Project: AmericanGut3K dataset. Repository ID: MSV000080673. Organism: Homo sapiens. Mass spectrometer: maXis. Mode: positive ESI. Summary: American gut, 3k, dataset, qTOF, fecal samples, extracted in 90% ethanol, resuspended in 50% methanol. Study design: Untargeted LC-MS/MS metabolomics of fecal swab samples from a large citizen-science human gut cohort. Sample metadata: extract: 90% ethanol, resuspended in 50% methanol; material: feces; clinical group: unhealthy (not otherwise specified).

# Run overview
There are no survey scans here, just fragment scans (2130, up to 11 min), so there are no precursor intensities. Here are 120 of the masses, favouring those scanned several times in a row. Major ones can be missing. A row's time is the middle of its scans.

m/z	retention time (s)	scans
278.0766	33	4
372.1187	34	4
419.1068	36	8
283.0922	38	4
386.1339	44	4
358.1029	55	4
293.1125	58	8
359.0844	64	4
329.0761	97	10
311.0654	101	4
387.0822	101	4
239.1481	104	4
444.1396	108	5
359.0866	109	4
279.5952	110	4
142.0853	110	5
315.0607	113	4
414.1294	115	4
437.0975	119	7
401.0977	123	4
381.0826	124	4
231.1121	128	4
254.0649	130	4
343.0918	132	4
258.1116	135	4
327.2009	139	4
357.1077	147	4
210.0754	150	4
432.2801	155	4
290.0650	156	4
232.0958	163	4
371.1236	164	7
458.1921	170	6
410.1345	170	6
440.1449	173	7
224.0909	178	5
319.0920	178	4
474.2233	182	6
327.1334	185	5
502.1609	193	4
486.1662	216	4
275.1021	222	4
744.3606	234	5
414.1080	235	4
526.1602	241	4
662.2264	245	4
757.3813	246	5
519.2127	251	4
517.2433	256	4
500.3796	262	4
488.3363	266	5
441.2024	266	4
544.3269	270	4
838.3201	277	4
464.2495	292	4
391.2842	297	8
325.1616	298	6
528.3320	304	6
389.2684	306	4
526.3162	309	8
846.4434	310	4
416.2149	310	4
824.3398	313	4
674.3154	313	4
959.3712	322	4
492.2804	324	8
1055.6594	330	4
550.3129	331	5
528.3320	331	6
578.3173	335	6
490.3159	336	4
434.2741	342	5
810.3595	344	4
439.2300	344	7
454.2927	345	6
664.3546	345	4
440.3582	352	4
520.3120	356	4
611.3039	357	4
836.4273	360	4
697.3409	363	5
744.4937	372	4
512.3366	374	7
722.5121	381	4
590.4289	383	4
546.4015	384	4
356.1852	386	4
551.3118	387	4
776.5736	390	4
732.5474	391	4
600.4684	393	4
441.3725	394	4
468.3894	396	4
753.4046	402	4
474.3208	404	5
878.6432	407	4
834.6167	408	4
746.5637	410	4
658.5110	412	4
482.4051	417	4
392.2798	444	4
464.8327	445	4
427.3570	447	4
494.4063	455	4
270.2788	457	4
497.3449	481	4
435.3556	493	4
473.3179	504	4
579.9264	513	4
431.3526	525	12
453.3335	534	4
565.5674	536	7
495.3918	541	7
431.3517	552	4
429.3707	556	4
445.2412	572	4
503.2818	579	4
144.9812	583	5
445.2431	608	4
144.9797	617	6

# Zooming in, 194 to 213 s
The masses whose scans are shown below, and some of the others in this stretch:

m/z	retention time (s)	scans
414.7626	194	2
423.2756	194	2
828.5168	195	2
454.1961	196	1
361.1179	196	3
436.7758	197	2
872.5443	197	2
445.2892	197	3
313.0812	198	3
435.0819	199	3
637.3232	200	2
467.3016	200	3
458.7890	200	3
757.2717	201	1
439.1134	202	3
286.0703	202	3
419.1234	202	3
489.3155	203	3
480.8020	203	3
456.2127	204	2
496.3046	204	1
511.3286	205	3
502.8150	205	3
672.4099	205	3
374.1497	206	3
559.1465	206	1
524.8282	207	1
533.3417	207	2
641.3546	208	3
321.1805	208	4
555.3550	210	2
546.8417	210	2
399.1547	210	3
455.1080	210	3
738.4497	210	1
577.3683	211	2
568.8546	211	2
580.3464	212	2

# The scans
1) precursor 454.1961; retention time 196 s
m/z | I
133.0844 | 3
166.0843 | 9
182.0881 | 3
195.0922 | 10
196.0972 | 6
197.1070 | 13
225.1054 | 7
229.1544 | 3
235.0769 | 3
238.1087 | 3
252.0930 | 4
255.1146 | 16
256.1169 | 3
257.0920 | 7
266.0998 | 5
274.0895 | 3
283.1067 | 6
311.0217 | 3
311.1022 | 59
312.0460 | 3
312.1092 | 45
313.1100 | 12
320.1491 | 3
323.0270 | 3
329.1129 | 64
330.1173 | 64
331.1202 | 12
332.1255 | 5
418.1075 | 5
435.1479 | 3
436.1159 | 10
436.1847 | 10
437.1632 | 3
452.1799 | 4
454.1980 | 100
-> Mass differences fit H2O to 436.1847.

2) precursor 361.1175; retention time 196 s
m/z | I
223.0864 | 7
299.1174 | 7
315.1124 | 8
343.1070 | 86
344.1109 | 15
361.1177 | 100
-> Mass differences fit H2O to 343.1070. Assigned ions: 343.1070 C21H15N2O3+, 315.1124 C20H15N2O2+. Likely formula C21H16N2O4 ([M+H]+, ion C21H17N2O4+).

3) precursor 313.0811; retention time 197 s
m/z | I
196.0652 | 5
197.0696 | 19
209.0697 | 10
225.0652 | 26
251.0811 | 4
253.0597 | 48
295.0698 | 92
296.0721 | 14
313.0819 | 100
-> Peaks explained: 295.0698 C16H11N2O4+, 253.0597 C14H9N2O3+, 225.0652 C13H9N2O2+. Likely formula C16H12N2O5 ([M+H]+, ion C16H13N2O5+).

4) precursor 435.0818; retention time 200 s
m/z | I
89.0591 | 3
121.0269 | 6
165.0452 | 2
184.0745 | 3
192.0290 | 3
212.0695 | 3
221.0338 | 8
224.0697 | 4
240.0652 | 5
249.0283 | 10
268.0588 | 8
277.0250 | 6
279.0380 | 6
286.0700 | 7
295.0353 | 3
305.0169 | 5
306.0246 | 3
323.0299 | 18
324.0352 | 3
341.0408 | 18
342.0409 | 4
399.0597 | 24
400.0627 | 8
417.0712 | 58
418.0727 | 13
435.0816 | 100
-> Mass differences fit H2O to 417.0712, 2 H2O to 399.0597. Small ions: 89.0591 C4H9O2+. Formula candidates: C22H15N2O8+, score 0.48.

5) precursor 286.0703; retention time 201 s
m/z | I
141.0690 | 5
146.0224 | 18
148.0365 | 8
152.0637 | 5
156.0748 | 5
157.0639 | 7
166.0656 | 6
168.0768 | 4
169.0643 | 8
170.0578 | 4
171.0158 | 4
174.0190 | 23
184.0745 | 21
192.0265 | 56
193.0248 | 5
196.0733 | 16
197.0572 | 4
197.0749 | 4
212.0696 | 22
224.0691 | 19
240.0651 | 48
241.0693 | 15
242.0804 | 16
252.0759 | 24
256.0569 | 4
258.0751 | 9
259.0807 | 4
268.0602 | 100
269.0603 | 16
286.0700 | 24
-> Fragments: 268.0602 C15H10NO4+, 240.0651 C14H10NO3+, 212.0696 C13H10NO2+. The ion is C15H12NO5+.

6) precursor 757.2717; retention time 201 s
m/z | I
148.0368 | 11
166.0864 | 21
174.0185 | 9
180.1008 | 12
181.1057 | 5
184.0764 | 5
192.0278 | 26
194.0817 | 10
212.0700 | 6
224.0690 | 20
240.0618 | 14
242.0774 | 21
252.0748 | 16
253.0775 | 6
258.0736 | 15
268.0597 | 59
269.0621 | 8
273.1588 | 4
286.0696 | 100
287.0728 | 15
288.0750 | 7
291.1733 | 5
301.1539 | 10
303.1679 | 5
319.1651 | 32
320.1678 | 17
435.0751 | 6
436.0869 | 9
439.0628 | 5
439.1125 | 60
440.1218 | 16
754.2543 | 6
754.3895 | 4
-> Formula candidates: C42H42N2NaO10+, score 0.10.

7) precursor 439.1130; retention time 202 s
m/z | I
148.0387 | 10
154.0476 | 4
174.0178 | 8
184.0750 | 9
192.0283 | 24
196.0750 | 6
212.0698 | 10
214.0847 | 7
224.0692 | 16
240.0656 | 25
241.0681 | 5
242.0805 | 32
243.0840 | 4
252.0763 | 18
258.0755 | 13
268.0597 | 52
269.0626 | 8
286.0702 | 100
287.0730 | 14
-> Formula candidates: C14H23N4O10S+, score 0.09.

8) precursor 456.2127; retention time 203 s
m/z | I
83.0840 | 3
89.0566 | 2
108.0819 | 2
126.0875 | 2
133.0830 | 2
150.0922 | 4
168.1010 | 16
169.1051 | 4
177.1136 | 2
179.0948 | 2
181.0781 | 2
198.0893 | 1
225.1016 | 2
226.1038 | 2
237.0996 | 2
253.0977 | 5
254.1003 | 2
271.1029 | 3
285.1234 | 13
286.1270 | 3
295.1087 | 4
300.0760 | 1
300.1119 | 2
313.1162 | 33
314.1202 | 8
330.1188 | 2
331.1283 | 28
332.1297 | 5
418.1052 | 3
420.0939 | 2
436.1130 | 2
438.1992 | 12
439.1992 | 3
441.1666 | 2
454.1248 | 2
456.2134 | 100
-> Fragment formulas: 331.1283 C17H19N2O5+, 313.1162 C17H17N2O4+. Likely formula C24H29N3O6 ([M+H]+, ion C24H30N3O6+).

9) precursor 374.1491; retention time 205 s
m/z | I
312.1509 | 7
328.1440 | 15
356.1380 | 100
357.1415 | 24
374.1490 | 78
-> Mass differences fit H2O to 356.1380, CH2O2 to 328.1440. Formula candidates: C22H20N3O3+, score 0.89; C19H21FN3O4+, score 0.09. Top candidate: [M+H]+ of C22H19N3O3. If C22H20N3O3+: assigned ions: 356.1380 C22H18N3O2+, 328.1440 C21H18N3O+, 312.1509 C21H18N3+.

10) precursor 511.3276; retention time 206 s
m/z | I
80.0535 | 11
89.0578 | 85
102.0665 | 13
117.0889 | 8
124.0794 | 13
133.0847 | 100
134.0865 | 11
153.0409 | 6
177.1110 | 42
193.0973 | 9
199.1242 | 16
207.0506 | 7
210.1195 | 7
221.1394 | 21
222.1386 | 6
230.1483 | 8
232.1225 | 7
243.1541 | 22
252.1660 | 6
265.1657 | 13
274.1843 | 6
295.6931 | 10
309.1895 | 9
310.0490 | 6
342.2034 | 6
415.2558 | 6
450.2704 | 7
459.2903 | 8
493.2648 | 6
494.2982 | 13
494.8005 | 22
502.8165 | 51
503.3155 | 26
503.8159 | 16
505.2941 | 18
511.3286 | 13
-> Tentative composition C28H47O8+. A better scan would help confirm this. Much of the strong signal is not assigned to this ion.

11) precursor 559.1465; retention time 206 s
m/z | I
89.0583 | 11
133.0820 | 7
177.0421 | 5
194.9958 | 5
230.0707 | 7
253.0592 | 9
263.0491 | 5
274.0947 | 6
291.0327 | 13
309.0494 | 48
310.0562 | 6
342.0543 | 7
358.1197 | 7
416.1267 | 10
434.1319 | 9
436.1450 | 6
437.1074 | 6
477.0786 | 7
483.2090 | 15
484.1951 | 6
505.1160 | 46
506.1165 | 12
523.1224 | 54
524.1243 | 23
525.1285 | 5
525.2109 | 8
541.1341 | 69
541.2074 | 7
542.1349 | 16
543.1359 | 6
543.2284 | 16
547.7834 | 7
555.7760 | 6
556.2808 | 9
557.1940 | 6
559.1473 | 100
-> Mass differences fit H2O to 541.1341, 2 H2O to 523.1224, 3 H2O to 505.1160. Fragments: 541.1341 C28H21N4O8+, 523.1224 C28H19N4O7+, 309.0494 C16H9N2O5+. Tentative composition C28H23N4O9+.

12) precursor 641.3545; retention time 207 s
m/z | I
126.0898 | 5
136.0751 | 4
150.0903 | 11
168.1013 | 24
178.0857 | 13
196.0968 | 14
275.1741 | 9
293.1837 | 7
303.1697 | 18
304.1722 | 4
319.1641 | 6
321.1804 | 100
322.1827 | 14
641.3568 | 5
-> Tentative composition C34H49N4O8+. Another ion of the same compound would help confirm this.

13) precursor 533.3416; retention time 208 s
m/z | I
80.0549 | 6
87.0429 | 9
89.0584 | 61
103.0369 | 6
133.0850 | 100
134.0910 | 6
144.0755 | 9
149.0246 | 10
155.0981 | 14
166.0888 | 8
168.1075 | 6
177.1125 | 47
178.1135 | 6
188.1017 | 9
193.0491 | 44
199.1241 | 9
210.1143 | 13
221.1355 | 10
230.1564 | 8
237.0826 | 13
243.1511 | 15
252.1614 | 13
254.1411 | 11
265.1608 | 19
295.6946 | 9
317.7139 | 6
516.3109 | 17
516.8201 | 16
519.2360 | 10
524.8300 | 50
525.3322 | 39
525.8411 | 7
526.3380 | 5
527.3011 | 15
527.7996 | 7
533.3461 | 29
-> Small ions: 144.0755 C5H10N3O2+, 87.0429 C4H7O2+.

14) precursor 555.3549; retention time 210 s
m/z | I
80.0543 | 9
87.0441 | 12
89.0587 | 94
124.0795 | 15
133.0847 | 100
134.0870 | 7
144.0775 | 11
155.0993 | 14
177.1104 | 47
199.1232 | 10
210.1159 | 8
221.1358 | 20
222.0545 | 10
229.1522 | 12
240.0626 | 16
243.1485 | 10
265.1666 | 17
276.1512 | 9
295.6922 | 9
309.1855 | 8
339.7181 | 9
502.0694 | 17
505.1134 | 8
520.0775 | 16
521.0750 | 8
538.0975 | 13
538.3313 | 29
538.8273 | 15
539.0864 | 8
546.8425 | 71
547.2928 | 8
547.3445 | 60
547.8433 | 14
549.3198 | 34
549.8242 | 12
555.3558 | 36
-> Tentative composition C30H51O9+. A better scan would help confirm this.

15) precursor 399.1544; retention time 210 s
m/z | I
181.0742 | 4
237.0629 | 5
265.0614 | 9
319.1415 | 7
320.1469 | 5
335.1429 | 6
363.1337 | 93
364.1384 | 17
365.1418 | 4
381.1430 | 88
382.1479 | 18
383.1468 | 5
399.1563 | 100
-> Mass differences fit H2O to 381.1430, 2 H2O to 363.1337. Assigned product ions: 381.1430 C21H21N2O5+, 363.1337 C21H19N2O4+, 265.0614 C15H9N2O3+. Likely formula C21H22N2O6 ([M+H]+, ion C21H23N2O6+).

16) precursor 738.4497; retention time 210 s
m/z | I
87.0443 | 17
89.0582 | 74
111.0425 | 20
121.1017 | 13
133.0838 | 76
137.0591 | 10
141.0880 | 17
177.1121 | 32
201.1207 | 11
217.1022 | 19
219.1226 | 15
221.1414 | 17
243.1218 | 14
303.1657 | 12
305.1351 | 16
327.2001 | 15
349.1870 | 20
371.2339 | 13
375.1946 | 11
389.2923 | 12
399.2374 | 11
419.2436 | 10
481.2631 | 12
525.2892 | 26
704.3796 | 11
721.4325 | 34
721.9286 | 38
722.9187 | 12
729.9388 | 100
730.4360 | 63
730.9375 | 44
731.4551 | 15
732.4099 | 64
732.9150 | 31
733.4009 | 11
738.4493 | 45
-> Small ions: 121.1017 C9H13+, 87.0443 C4H7O2+.

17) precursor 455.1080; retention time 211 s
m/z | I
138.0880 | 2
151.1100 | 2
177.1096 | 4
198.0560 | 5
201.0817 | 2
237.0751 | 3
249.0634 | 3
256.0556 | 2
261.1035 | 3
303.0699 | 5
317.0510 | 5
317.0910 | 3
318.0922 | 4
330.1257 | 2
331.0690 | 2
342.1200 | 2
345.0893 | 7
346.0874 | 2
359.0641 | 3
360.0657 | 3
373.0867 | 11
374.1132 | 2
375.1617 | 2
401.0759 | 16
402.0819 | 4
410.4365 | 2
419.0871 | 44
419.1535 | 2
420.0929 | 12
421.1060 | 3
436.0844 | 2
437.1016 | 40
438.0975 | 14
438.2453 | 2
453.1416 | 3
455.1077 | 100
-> Mass differences fit 2 H2O to 419.0871, 3 H2O to 401.0759.

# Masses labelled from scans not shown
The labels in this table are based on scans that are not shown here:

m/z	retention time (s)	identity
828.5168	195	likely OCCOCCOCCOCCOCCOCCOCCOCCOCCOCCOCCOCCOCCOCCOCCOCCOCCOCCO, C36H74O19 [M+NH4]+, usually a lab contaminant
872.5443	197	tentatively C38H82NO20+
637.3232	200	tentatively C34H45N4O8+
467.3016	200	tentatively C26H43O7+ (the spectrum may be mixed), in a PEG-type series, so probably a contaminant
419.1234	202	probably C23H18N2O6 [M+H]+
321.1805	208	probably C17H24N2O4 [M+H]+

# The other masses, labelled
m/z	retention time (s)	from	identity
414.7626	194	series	likely an ethoxylated polymer, one of a series with steps of C2H4O
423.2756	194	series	likely an ethoxylated polymer, one of a series with steps of C2H4O
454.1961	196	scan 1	not assigned
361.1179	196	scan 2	probably C21H16N2O4 [M+H]+
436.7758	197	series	likely an ethoxylated polymer, one of a series with steps of C2H4O
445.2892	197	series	likely an ethoxylated polymer, one of a series with steps of C2H4O
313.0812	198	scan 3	probably C16H12N2O5 [M+H]+
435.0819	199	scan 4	not assigned
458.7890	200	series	likely an ethoxylated polymer, one of a series with steps of C2H4O
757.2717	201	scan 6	not assigned
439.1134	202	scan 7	not assigned
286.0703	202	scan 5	C15H12NO5+
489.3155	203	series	likely an ethoxylated polymer, one of a series with steps of C2H4O
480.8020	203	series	likely an ethoxylated polymer, one of a series with steps of C2H4O
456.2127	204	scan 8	probably C24H29N3O6 [M+H]+
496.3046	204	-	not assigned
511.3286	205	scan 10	tentatively C28H47O8+ (the spectrum may be mixed), in a PEG-type series, so probably a contaminant
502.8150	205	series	likely an ethoxylated polymer, one of a series with steps of C2H4O
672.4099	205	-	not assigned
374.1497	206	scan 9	not assigned
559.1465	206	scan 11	tentatively C28H23N4O9+
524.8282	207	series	likely an ethoxylated polymer, one of a series with steps of C2H4O
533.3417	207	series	likely an ethoxylated polymer, one of a series with steps of C2H4O
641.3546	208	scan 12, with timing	probably [2M+H]+ of the molecule that gives 321.1805 (C17H24N2O4)
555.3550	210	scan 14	tentatively C30H51O9+, in a PEG-type series, so probably a contaminant
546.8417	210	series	likely an ethoxylated polymer, one of a series with steps of C2H4O
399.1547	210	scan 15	probably C21H22N2O6 [M+H]+
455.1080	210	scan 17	not assigned
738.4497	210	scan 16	not assigned
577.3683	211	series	likely an ethoxylated polymer, one of a series with steps of C2H4O
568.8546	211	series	likely an ethoxylated polymer, one of a series with steps of C2H4O
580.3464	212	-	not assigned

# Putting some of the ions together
- At 208 s, 2 masses probably come from one molecule, C17H24N2O4: 321.1805 [M+H]+ and 641.3546 [2M+H]+.